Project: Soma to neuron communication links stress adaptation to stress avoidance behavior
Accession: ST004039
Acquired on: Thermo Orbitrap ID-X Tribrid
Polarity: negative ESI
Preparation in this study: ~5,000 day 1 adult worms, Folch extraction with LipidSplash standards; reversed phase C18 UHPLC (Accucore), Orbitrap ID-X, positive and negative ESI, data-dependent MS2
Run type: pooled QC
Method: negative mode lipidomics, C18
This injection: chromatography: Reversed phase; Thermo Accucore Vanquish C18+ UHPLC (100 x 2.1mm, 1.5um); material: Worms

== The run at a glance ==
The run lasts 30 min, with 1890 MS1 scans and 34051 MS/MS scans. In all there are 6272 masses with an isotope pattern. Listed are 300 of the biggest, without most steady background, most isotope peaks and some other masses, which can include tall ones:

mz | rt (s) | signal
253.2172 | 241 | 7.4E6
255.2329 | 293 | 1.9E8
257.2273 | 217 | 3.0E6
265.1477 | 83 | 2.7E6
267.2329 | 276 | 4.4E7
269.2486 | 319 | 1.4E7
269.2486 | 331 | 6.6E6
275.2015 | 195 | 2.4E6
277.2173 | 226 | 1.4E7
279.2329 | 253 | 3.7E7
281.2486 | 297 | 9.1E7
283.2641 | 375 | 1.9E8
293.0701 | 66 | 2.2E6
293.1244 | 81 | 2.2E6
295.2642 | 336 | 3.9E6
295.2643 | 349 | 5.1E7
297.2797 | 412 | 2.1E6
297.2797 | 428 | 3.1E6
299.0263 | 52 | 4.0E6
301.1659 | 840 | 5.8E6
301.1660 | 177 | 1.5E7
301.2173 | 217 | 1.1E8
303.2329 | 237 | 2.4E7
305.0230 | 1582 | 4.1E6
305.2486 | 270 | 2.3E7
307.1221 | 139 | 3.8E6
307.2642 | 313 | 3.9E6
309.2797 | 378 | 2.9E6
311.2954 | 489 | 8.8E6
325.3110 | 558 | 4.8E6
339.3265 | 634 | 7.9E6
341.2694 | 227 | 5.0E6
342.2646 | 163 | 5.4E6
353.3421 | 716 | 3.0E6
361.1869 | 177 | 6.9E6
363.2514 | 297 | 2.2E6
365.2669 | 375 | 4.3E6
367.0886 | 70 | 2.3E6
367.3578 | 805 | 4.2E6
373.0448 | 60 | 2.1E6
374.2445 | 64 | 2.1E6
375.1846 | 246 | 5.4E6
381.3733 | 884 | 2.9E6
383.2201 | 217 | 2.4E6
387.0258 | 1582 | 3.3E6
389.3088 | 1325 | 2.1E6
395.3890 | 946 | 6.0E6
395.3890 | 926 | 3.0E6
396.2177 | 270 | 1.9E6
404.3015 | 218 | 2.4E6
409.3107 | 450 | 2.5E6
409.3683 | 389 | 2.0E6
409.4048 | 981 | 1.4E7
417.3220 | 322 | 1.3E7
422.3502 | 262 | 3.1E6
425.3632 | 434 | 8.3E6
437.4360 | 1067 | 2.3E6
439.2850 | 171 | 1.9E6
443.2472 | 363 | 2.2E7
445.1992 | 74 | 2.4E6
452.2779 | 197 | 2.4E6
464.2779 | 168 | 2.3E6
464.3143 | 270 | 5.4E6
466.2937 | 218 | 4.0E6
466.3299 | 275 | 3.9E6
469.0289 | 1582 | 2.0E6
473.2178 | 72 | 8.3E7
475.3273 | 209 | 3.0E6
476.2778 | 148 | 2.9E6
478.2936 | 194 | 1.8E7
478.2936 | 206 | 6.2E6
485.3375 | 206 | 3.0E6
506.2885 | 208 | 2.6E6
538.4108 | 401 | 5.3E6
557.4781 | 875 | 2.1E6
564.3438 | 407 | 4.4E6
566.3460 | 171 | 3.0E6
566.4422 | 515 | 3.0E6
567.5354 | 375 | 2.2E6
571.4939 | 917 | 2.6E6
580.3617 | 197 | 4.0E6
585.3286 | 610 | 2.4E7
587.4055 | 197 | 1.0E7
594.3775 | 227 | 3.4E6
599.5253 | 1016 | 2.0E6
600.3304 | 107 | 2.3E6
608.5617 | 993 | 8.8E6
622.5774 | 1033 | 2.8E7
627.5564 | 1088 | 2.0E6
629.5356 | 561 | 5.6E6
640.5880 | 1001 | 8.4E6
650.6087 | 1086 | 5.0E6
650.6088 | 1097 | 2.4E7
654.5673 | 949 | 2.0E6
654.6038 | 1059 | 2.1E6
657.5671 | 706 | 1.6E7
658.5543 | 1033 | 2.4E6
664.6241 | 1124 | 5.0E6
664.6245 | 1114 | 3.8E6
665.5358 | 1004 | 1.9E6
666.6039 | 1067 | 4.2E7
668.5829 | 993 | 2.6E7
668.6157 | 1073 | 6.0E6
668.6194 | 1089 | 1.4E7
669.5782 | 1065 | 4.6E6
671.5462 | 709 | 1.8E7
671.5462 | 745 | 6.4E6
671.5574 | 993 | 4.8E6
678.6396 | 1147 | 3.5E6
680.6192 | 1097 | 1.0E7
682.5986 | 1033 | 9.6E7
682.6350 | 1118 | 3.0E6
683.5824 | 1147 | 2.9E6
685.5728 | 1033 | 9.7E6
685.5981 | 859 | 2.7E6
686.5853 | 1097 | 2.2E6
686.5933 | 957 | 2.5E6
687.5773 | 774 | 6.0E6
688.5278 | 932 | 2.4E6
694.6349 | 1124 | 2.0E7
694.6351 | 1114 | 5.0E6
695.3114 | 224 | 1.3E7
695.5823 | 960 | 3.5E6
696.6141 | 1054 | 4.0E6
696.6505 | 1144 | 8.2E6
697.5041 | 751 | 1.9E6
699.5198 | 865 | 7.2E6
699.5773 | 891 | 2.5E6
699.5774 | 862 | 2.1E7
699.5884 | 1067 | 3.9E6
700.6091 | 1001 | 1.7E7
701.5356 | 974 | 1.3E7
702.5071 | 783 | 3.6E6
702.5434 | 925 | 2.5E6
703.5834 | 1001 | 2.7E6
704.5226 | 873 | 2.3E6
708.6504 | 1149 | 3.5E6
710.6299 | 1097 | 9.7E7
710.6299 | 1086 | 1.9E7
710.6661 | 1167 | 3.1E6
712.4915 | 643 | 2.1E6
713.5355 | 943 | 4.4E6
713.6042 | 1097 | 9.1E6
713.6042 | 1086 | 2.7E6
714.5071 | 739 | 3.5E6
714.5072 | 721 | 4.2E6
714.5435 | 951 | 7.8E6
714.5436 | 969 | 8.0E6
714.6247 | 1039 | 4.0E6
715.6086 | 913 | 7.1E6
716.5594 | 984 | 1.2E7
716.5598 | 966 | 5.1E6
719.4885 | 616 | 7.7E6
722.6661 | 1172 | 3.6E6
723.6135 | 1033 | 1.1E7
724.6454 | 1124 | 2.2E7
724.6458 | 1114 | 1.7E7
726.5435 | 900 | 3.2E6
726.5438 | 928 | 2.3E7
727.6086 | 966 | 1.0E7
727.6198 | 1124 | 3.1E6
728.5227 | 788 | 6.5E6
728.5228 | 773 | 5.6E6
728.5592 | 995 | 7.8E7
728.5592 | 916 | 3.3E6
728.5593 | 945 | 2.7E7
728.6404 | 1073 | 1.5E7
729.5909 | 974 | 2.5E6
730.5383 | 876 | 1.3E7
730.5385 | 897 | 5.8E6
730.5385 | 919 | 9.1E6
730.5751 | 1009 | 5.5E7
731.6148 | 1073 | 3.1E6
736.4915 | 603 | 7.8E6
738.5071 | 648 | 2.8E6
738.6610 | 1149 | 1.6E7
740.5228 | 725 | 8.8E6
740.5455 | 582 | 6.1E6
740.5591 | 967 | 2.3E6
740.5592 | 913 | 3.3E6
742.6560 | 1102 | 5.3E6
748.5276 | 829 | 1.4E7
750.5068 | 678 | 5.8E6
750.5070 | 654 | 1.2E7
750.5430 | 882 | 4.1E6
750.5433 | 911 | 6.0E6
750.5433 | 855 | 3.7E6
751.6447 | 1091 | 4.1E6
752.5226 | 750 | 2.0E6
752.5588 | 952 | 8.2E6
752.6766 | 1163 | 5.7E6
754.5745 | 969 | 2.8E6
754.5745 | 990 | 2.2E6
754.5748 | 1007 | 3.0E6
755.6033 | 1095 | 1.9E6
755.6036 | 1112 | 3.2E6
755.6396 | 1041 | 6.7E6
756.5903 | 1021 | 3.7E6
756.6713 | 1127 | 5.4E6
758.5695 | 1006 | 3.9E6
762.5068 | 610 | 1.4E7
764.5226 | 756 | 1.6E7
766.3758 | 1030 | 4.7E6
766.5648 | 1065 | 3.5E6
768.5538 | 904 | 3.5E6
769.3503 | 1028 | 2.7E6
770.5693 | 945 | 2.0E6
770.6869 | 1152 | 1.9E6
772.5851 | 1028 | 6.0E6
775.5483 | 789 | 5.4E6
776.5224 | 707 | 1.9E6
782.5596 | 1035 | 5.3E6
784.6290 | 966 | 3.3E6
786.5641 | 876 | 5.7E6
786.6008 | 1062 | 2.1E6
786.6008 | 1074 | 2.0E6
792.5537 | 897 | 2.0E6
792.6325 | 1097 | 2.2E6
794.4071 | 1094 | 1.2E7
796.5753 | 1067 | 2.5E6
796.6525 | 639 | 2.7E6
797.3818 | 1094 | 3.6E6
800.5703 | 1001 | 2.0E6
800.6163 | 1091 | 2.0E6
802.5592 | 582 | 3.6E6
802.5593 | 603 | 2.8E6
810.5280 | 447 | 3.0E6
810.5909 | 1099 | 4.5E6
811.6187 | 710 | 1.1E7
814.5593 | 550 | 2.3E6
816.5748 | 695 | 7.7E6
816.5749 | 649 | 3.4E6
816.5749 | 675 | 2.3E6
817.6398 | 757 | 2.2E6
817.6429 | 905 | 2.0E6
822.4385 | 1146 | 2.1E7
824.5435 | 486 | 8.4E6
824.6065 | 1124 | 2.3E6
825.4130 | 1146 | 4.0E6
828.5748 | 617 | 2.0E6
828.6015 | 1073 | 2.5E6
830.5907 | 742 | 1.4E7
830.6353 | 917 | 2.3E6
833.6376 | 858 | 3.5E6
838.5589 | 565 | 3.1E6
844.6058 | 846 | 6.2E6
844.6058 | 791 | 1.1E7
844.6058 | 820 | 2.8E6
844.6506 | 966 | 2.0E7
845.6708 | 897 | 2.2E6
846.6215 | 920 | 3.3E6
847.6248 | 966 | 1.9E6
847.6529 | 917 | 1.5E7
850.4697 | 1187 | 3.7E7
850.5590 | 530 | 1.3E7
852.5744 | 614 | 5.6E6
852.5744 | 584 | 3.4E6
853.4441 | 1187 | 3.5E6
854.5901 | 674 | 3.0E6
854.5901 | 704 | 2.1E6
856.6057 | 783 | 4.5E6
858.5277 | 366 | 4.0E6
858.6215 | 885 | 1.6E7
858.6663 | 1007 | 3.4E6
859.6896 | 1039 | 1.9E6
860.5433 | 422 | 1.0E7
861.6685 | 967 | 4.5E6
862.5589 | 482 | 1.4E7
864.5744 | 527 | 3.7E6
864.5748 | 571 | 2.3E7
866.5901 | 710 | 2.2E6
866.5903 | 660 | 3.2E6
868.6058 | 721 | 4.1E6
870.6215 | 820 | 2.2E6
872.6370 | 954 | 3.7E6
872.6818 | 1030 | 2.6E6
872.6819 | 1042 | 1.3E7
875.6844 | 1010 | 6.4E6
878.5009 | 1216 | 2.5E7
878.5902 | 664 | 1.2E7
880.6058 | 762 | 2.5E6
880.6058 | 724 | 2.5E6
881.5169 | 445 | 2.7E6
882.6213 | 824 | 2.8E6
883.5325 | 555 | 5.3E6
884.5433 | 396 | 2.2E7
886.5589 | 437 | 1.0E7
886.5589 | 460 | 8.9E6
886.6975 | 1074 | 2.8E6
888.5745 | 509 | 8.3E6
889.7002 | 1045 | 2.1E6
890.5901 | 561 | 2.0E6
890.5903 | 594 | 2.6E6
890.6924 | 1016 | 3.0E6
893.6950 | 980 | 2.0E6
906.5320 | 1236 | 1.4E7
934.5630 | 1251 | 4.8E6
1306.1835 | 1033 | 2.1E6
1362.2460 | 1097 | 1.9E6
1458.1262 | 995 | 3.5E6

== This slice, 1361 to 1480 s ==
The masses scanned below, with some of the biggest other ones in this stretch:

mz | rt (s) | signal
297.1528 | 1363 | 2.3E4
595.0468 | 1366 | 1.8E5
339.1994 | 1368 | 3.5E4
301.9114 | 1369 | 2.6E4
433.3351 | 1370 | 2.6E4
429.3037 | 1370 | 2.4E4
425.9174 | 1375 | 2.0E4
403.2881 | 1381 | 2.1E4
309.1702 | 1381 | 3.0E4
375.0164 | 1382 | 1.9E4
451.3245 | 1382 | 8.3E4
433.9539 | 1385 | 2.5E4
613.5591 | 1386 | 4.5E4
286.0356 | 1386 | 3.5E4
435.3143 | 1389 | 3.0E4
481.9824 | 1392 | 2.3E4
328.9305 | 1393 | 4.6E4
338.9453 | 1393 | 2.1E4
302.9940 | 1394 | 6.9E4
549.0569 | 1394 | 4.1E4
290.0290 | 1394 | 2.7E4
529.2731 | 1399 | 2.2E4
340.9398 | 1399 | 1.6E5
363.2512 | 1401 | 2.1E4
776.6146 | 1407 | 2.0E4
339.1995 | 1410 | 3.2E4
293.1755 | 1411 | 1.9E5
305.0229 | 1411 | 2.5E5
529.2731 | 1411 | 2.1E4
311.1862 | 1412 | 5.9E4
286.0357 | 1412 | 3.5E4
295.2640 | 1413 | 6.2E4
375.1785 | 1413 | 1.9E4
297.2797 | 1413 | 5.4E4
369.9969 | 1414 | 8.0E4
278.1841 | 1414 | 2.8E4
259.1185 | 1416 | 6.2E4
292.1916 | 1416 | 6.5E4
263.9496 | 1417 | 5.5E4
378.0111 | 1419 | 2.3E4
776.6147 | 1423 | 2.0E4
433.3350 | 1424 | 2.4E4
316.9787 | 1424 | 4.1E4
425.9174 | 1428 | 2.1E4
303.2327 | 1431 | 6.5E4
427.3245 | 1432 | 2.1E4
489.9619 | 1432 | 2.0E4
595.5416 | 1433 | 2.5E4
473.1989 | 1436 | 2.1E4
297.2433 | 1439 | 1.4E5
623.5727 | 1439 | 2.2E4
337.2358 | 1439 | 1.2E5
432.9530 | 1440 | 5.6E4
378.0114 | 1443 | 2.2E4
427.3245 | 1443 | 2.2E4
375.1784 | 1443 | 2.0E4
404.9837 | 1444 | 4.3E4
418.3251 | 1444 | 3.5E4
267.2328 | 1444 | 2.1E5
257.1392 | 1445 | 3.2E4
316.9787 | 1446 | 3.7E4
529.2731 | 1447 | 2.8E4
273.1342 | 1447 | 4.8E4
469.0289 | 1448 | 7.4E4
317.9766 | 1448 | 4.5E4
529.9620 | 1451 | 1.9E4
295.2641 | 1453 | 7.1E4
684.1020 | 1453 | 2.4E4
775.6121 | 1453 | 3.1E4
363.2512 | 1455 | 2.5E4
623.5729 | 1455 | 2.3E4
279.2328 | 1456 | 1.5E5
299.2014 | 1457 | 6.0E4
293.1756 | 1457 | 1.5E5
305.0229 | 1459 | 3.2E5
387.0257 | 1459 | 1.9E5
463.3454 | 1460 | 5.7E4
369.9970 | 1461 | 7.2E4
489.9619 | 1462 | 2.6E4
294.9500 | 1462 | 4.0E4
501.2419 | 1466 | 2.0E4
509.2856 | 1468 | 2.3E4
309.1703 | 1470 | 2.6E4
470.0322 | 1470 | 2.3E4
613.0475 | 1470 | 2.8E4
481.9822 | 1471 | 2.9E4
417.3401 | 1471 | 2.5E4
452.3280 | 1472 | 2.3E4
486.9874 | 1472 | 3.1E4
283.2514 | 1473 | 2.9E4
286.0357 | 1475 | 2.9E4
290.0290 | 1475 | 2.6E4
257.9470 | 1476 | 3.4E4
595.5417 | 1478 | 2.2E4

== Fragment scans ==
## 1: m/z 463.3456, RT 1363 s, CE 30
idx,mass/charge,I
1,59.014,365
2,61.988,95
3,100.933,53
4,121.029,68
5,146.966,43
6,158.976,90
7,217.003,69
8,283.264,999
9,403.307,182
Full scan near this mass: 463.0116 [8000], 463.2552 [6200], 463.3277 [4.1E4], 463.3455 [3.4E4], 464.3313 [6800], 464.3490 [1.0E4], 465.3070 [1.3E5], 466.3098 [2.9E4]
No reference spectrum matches. Formula candidates: C25H51O5S-, score 0.35. The spectrum may be mixed.

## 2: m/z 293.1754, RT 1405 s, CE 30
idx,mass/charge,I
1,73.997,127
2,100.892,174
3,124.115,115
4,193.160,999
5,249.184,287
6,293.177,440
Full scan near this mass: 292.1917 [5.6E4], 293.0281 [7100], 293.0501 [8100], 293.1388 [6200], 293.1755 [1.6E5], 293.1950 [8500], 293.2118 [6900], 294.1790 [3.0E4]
C17H25O4-; most likely C17H26O4 as [M-H]-. No structure assigned. Estimated probability 0.88.
Annotated peaks:
  193.160: C13H21O-
  293.177: C17H25O4- precursor

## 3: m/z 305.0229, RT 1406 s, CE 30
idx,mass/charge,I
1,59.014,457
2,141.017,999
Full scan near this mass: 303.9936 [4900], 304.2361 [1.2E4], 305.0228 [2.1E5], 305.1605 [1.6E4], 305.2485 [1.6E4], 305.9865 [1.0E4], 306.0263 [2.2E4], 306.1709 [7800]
Likely salt cluster ion: C8H12O8Na3-. Estimated probability 0.96.

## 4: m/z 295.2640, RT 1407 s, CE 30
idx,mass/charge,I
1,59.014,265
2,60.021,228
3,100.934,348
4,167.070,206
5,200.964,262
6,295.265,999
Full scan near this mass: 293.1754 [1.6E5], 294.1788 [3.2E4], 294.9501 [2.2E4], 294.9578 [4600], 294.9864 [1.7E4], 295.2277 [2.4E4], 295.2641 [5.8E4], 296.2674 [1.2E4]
Tentative composition C19H35O2-. This scan alone may not settle the call. The spectrum may be mixed.

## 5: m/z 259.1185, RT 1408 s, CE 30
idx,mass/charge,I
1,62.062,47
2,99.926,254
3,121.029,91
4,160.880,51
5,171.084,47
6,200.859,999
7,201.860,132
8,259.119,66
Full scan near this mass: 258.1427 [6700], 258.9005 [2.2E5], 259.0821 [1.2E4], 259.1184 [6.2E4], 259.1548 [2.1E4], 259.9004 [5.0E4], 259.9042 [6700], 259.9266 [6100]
Reads as inorganic or metal-containing ion. Estimated probability 0.80. The spectrum may be mixed.

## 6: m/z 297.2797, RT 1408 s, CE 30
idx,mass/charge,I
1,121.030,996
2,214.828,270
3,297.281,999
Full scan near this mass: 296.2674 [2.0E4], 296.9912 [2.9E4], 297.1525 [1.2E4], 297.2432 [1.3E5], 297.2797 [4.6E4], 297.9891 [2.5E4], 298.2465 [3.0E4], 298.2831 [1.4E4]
Composition C19H37O2-; not identified further. This scan alone may not settle the call. The spectrum may be mixed.

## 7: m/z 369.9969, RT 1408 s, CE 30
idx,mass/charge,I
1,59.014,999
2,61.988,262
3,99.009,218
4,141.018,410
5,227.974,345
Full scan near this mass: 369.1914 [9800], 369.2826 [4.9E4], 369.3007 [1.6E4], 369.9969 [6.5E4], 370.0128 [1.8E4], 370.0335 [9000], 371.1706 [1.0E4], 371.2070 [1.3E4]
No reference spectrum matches. No formula scored well. The spectrum may be mixed.

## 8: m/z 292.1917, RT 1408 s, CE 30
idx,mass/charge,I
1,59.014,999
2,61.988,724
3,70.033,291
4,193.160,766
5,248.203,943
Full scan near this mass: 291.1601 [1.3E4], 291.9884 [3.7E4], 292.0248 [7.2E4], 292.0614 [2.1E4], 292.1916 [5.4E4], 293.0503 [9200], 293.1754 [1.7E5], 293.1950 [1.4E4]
Tentative composition C17H26NO3-. This ion alone may not settle the call. Estimated probability 0.86. The spectrum may be mixed.
Annotated peaks:
  59.014: C2H3O2-
  193.160: C13H21O- loss of C4H5NO2

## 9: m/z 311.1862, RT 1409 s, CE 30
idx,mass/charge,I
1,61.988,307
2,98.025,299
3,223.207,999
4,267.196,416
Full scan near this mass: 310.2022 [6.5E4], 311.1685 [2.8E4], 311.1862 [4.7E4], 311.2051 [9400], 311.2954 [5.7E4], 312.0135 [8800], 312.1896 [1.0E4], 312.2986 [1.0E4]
Tentative composition C17H27O5-. Estimated probability 0.61. The spectrum may be mixed.
Annotated peaks:
  223.207: C15H27O- loss of C2O4
  267.196: C16H27O3- loss of CO2

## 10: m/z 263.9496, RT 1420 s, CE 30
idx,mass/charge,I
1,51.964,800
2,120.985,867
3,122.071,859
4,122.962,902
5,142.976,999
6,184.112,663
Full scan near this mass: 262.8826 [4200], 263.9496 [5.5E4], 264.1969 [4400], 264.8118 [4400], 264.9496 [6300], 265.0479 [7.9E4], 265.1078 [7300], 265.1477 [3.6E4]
Reads as inorganic or metal-containing ion. Estimated probability 0.65.

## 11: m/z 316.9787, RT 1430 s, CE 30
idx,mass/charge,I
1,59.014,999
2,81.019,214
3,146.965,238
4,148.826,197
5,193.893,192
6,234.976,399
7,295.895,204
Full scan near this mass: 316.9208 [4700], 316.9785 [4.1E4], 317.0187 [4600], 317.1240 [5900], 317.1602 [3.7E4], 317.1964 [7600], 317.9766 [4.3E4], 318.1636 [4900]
Likely salt cluster ion: C2H11O9Na6-. Estimated probability 0.88. The spectrum may be mixed.

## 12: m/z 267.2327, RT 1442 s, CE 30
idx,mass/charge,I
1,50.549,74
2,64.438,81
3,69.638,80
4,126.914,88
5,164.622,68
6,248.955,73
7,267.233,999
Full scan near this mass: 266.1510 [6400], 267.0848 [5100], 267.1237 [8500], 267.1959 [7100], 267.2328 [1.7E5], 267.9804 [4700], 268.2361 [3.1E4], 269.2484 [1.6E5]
Tentative composition C17H31O2-. This scan alone may not settle the call.

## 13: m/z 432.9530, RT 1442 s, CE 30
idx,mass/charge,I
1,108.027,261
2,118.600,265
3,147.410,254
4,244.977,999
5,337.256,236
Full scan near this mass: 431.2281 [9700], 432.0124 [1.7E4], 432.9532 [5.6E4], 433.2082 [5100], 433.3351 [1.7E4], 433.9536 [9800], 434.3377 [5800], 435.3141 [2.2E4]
Reads as inorganic or metal-containing ion. This scan alone may not settle the call. Estimated probability 0.78.

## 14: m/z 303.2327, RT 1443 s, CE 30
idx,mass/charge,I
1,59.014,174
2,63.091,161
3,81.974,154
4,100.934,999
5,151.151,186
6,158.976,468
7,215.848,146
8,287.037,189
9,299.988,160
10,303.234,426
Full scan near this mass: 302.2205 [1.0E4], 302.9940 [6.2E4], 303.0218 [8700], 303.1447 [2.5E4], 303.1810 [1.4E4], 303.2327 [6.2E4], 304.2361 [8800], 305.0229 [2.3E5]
Composition C20H31O2-; not identified further. This scan alone may not settle the call. Much of the strong signal is not assigned to this ion. The spectrum may be mixed.

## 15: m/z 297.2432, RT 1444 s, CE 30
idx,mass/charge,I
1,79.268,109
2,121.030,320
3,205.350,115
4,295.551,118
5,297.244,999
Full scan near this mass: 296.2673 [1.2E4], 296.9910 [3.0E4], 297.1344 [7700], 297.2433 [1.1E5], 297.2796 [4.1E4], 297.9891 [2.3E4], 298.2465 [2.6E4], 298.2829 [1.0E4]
Composition C18H33O3-; not identified further. This scan alone may not settle the call. The spectrum may be mixed.

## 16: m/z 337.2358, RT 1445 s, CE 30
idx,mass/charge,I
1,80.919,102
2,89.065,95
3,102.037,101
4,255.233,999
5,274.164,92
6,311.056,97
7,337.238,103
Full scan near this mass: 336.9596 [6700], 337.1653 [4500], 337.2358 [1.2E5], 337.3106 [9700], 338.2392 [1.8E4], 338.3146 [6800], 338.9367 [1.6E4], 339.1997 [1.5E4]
Tentative composition C18H34NaO4-. This ion alone may not settle the call. Estimated probability 0.74.
Annotated peaks:
  255.233: C16H31O2- loss of C2H3NaO2
  337.238: C18H34NaO4- precursor

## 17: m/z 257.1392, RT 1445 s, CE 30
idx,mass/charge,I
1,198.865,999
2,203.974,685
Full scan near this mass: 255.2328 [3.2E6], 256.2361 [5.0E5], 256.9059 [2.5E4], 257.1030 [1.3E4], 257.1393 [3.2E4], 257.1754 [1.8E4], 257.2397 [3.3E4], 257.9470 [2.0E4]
Tentative composition C13H21O5-. This scan alone may not settle the call. The spectrum may be mixed.

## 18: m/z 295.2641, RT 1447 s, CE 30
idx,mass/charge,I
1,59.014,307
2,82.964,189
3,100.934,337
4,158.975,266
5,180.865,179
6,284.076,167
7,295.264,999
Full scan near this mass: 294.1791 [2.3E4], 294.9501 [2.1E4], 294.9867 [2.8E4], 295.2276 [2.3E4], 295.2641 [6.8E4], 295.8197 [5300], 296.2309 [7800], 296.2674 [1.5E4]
Tentative composition C19H35O2-. This scan alone may not settle the call. The spectrum may be mixed.

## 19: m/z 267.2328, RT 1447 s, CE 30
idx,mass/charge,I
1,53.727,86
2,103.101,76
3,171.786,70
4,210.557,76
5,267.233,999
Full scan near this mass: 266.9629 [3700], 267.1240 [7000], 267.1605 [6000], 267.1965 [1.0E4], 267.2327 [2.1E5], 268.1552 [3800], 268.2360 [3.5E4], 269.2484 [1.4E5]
Tentative composition C17H31O2-. This scan alone may not settle the call.

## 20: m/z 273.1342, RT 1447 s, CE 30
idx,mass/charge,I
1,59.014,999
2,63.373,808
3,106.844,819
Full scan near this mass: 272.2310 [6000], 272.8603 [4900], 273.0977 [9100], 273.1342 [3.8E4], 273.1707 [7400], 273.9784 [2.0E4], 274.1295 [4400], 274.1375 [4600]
Tentative composition C13H21O6-. This scan alone may not settle the call. Much of the strong signal is not assigned to this ion.

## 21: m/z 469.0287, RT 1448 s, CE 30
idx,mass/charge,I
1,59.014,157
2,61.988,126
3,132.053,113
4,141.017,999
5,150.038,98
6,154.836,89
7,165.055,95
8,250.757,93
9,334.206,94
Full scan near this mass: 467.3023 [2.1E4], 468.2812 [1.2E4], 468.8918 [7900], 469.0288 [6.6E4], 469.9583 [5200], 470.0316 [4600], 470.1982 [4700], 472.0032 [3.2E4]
Likely salt cluster ion: C12H18O12Na5-. This scan alone may not settle the call. Estimated probability 0.90.

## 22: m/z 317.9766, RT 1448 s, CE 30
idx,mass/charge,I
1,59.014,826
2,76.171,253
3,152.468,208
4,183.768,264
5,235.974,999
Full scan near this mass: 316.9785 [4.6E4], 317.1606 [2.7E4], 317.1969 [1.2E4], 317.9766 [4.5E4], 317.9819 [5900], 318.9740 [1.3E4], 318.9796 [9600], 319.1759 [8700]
Likely salt cluster ion: C6H11NO8PNaK-. This scan alone may not settle the call. Estimated probability 0.93.

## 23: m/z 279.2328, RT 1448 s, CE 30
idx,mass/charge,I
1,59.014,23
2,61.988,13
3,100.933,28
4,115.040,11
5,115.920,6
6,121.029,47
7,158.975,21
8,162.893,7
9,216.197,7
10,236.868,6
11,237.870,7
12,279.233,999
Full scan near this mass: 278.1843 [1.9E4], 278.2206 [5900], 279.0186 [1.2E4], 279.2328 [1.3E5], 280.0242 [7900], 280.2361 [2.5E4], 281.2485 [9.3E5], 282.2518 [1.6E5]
Composition C18H31O2-; not identified further.

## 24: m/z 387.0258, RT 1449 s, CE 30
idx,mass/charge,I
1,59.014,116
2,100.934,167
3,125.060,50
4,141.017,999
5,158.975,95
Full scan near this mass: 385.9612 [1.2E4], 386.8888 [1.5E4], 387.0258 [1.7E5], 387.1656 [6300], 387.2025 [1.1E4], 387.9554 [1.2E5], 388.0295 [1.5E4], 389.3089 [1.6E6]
Likely salt cluster ion: C10H15O10Na4-. Estimated probability 0.89.

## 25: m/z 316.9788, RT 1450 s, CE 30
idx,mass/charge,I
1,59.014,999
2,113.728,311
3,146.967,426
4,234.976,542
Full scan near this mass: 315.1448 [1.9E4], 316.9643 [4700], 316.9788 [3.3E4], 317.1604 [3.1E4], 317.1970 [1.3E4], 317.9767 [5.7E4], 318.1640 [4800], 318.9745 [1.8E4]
Likely salt cluster ion: C2H11O9Na6-. Estimated probability 0.88. The spectrum may be mixed.

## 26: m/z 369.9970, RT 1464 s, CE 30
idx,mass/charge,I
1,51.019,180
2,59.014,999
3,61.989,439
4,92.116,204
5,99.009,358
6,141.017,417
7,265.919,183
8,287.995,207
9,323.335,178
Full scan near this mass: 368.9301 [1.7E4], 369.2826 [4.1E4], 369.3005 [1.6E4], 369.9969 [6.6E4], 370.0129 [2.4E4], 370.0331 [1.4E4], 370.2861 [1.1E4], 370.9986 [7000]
Likely magnesium adduct ion: MgC16H9NO6Cl-. Estimated probability 0.51. The spectrum may be mixed.

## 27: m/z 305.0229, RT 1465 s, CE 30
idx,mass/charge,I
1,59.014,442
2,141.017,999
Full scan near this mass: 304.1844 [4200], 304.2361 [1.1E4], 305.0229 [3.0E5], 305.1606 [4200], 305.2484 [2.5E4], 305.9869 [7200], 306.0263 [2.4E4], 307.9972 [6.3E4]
Likely salt cluster ion: C8H12O8Na3-. Estimated probability 0.97.

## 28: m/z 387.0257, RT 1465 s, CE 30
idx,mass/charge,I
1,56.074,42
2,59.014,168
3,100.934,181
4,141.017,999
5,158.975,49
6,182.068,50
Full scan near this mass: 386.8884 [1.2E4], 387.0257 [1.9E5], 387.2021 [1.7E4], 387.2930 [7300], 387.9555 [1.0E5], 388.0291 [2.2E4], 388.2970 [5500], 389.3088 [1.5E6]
Likely salt cluster ion: C10H15O10Na4-. Estimated probability 0.86.

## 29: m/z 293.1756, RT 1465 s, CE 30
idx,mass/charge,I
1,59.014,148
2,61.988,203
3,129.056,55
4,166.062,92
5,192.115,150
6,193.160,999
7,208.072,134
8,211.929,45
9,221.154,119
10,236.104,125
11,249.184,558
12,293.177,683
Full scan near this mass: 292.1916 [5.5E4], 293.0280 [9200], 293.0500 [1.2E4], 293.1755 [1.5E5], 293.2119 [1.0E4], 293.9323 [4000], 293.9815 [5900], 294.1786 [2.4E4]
Composition C17H25O4-; not identified further. This scan alone may not settle the call. Estimated probability 0.96.
Annotated peaks:
  59.014: C2H3O2-
  129.056: C6H9O3-
  192.115: C12H16O2-•
  193.160: C13H21O-
  221.154: C14H21O2- loss of C3H4O2
  236.104: C13H16O4-•
  293.177: C17H25O4- precursor

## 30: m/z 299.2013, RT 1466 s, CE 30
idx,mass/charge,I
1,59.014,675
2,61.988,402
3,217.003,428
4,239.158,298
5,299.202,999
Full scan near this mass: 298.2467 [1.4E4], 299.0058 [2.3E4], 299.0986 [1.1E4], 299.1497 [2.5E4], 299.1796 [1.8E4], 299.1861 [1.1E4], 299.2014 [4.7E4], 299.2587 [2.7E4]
Tentative composition C20H27O2-. This scan alone may not settle the call. The spectrum may be mixed.

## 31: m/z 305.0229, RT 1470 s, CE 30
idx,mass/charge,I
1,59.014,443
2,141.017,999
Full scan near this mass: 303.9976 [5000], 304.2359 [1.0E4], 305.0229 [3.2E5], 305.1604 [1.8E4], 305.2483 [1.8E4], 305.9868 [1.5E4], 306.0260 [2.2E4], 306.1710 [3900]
Likely salt cluster ion: C8H12O8Na3-. Estimated probability 0.97.

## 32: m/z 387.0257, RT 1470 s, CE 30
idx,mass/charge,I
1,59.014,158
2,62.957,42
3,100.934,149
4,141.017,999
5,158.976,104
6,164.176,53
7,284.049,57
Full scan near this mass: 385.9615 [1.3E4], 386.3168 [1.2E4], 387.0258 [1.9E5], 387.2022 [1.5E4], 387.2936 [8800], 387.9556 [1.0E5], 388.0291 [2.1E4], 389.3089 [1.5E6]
Likely salt cluster ion: C10H15O10Na4-. Estimated probability 0.86.

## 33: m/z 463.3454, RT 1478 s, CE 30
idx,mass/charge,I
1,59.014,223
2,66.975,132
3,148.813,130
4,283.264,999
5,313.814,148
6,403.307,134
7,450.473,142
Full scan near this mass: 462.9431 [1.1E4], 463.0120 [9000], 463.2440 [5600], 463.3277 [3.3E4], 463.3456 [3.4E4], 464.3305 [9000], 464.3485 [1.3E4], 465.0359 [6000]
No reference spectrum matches. Formula candidates: C25H51O5S-, score 0.21; C27H48N2O2P-, score 0.09. The spectrum may be mixed.

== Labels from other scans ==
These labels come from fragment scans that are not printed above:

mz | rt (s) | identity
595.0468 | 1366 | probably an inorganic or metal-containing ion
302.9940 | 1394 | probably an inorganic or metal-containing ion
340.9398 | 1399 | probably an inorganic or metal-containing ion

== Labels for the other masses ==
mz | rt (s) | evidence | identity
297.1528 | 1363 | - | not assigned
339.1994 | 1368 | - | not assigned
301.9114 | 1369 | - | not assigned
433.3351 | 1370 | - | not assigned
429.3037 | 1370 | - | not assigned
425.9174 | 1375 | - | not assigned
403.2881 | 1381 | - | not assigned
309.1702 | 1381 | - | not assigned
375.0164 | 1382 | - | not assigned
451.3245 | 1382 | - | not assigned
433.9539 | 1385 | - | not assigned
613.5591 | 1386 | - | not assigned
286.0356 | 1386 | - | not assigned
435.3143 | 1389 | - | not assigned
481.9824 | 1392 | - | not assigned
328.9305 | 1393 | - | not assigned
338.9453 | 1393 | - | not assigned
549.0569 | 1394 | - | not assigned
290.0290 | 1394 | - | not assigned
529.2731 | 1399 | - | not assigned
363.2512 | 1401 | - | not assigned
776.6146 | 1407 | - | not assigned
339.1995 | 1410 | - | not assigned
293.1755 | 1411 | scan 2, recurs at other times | probably C17H26O4 [M-H]- (perhaps background, or a peak's tail)
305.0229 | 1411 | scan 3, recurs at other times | probably a salt cluster ion (perhaps background, or a peak's tail)
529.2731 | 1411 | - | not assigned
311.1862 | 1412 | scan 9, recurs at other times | tentatively C17H27O5- (the spectrum may be mixed) (perhaps background, or a peak's tail)
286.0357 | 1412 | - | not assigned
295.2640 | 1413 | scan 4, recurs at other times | tentatively C19H35O2- (the spectrum may be mixed) (perhaps background, or a peak's tail)
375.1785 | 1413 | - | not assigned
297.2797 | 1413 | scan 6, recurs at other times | probably C19H37O2- (the spectrum may be mixed) (perhaps background, or a peak's tail)
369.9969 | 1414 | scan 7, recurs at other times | not assigned (perhaps background, or a peak's tail)
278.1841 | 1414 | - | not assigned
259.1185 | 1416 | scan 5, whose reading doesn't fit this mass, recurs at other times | not assigned (perhaps background, or a peak's tail)
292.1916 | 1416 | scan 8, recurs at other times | tentatively C17H26NO3- (the spectrum may be mixed) (perhaps background, or a peak's tail)
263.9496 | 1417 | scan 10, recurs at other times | probably an inorganic or metal-containing ion (perhaps background, or a peak's tail)
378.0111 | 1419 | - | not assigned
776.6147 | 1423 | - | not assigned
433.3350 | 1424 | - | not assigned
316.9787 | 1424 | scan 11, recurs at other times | probably a salt cluster ion (perhaps background, or a peak's tail)
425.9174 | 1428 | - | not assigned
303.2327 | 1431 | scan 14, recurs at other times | probably C20H31O2- (the spectrum may be mixed) (perhaps background, or a peak's tail)
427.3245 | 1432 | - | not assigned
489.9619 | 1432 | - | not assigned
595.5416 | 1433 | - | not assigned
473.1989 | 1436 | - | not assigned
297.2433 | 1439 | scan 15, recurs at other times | probably C18H33O3- (the spectrum may be mixed) (perhaps background, or a peak's tail)
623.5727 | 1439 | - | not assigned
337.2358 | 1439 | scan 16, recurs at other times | tentatively C18H34NaO4- (perhaps background, or a peak's tail)
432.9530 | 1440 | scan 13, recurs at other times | probably an inorganic or metal-containing ion (perhaps background, or a peak's tail)
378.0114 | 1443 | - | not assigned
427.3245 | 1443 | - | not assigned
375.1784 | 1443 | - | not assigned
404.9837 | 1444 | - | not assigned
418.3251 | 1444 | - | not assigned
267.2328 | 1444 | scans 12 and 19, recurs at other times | tentatively C17H31O2- (perhaps background, or a peak's tail)
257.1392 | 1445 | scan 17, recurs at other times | tentatively C13H21O5- (the spectrum may be mixed) (perhaps background, or a peak's tail)
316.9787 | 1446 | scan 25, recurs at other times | probably a salt cluster ion (perhaps background, or a peak's tail)
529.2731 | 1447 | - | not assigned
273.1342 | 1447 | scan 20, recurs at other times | tentatively C13H21O6- (the spectrum may be mixed) (perhaps background, or a peak's tail)
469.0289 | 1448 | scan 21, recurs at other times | probably a salt cluster ion (perhaps background, or a peak's tail)
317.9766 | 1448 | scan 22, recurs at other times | probably a salt cluster ion (perhaps background, or a peak's tail)
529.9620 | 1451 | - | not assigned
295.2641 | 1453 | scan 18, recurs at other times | tentatively C19H35O2- (the spectrum may be mixed) (perhaps background, or a peak's tail)
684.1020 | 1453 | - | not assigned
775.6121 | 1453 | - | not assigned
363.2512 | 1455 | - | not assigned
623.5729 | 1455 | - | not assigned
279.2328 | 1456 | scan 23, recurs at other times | probably C18H31O2- (perhaps background, or a peak's tail)
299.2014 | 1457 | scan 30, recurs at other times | tentatively C20H27O2- (the spectrum may be mixed) (perhaps background, or a peak's tail)
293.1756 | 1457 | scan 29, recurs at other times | probably C17H25O4- (perhaps background, or a peak's tail)
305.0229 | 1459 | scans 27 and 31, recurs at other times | probably a salt cluster ion (perhaps background, or a peak's tail)
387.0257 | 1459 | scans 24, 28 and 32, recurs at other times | probably a salt cluster ion (perhaps background, or a peak's tail)
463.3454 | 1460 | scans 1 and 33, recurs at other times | not assigned (perhaps background, or a peak's tail)
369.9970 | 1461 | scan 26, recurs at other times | probably a magnesium adduct ion (perhaps background, or a peak's tail)
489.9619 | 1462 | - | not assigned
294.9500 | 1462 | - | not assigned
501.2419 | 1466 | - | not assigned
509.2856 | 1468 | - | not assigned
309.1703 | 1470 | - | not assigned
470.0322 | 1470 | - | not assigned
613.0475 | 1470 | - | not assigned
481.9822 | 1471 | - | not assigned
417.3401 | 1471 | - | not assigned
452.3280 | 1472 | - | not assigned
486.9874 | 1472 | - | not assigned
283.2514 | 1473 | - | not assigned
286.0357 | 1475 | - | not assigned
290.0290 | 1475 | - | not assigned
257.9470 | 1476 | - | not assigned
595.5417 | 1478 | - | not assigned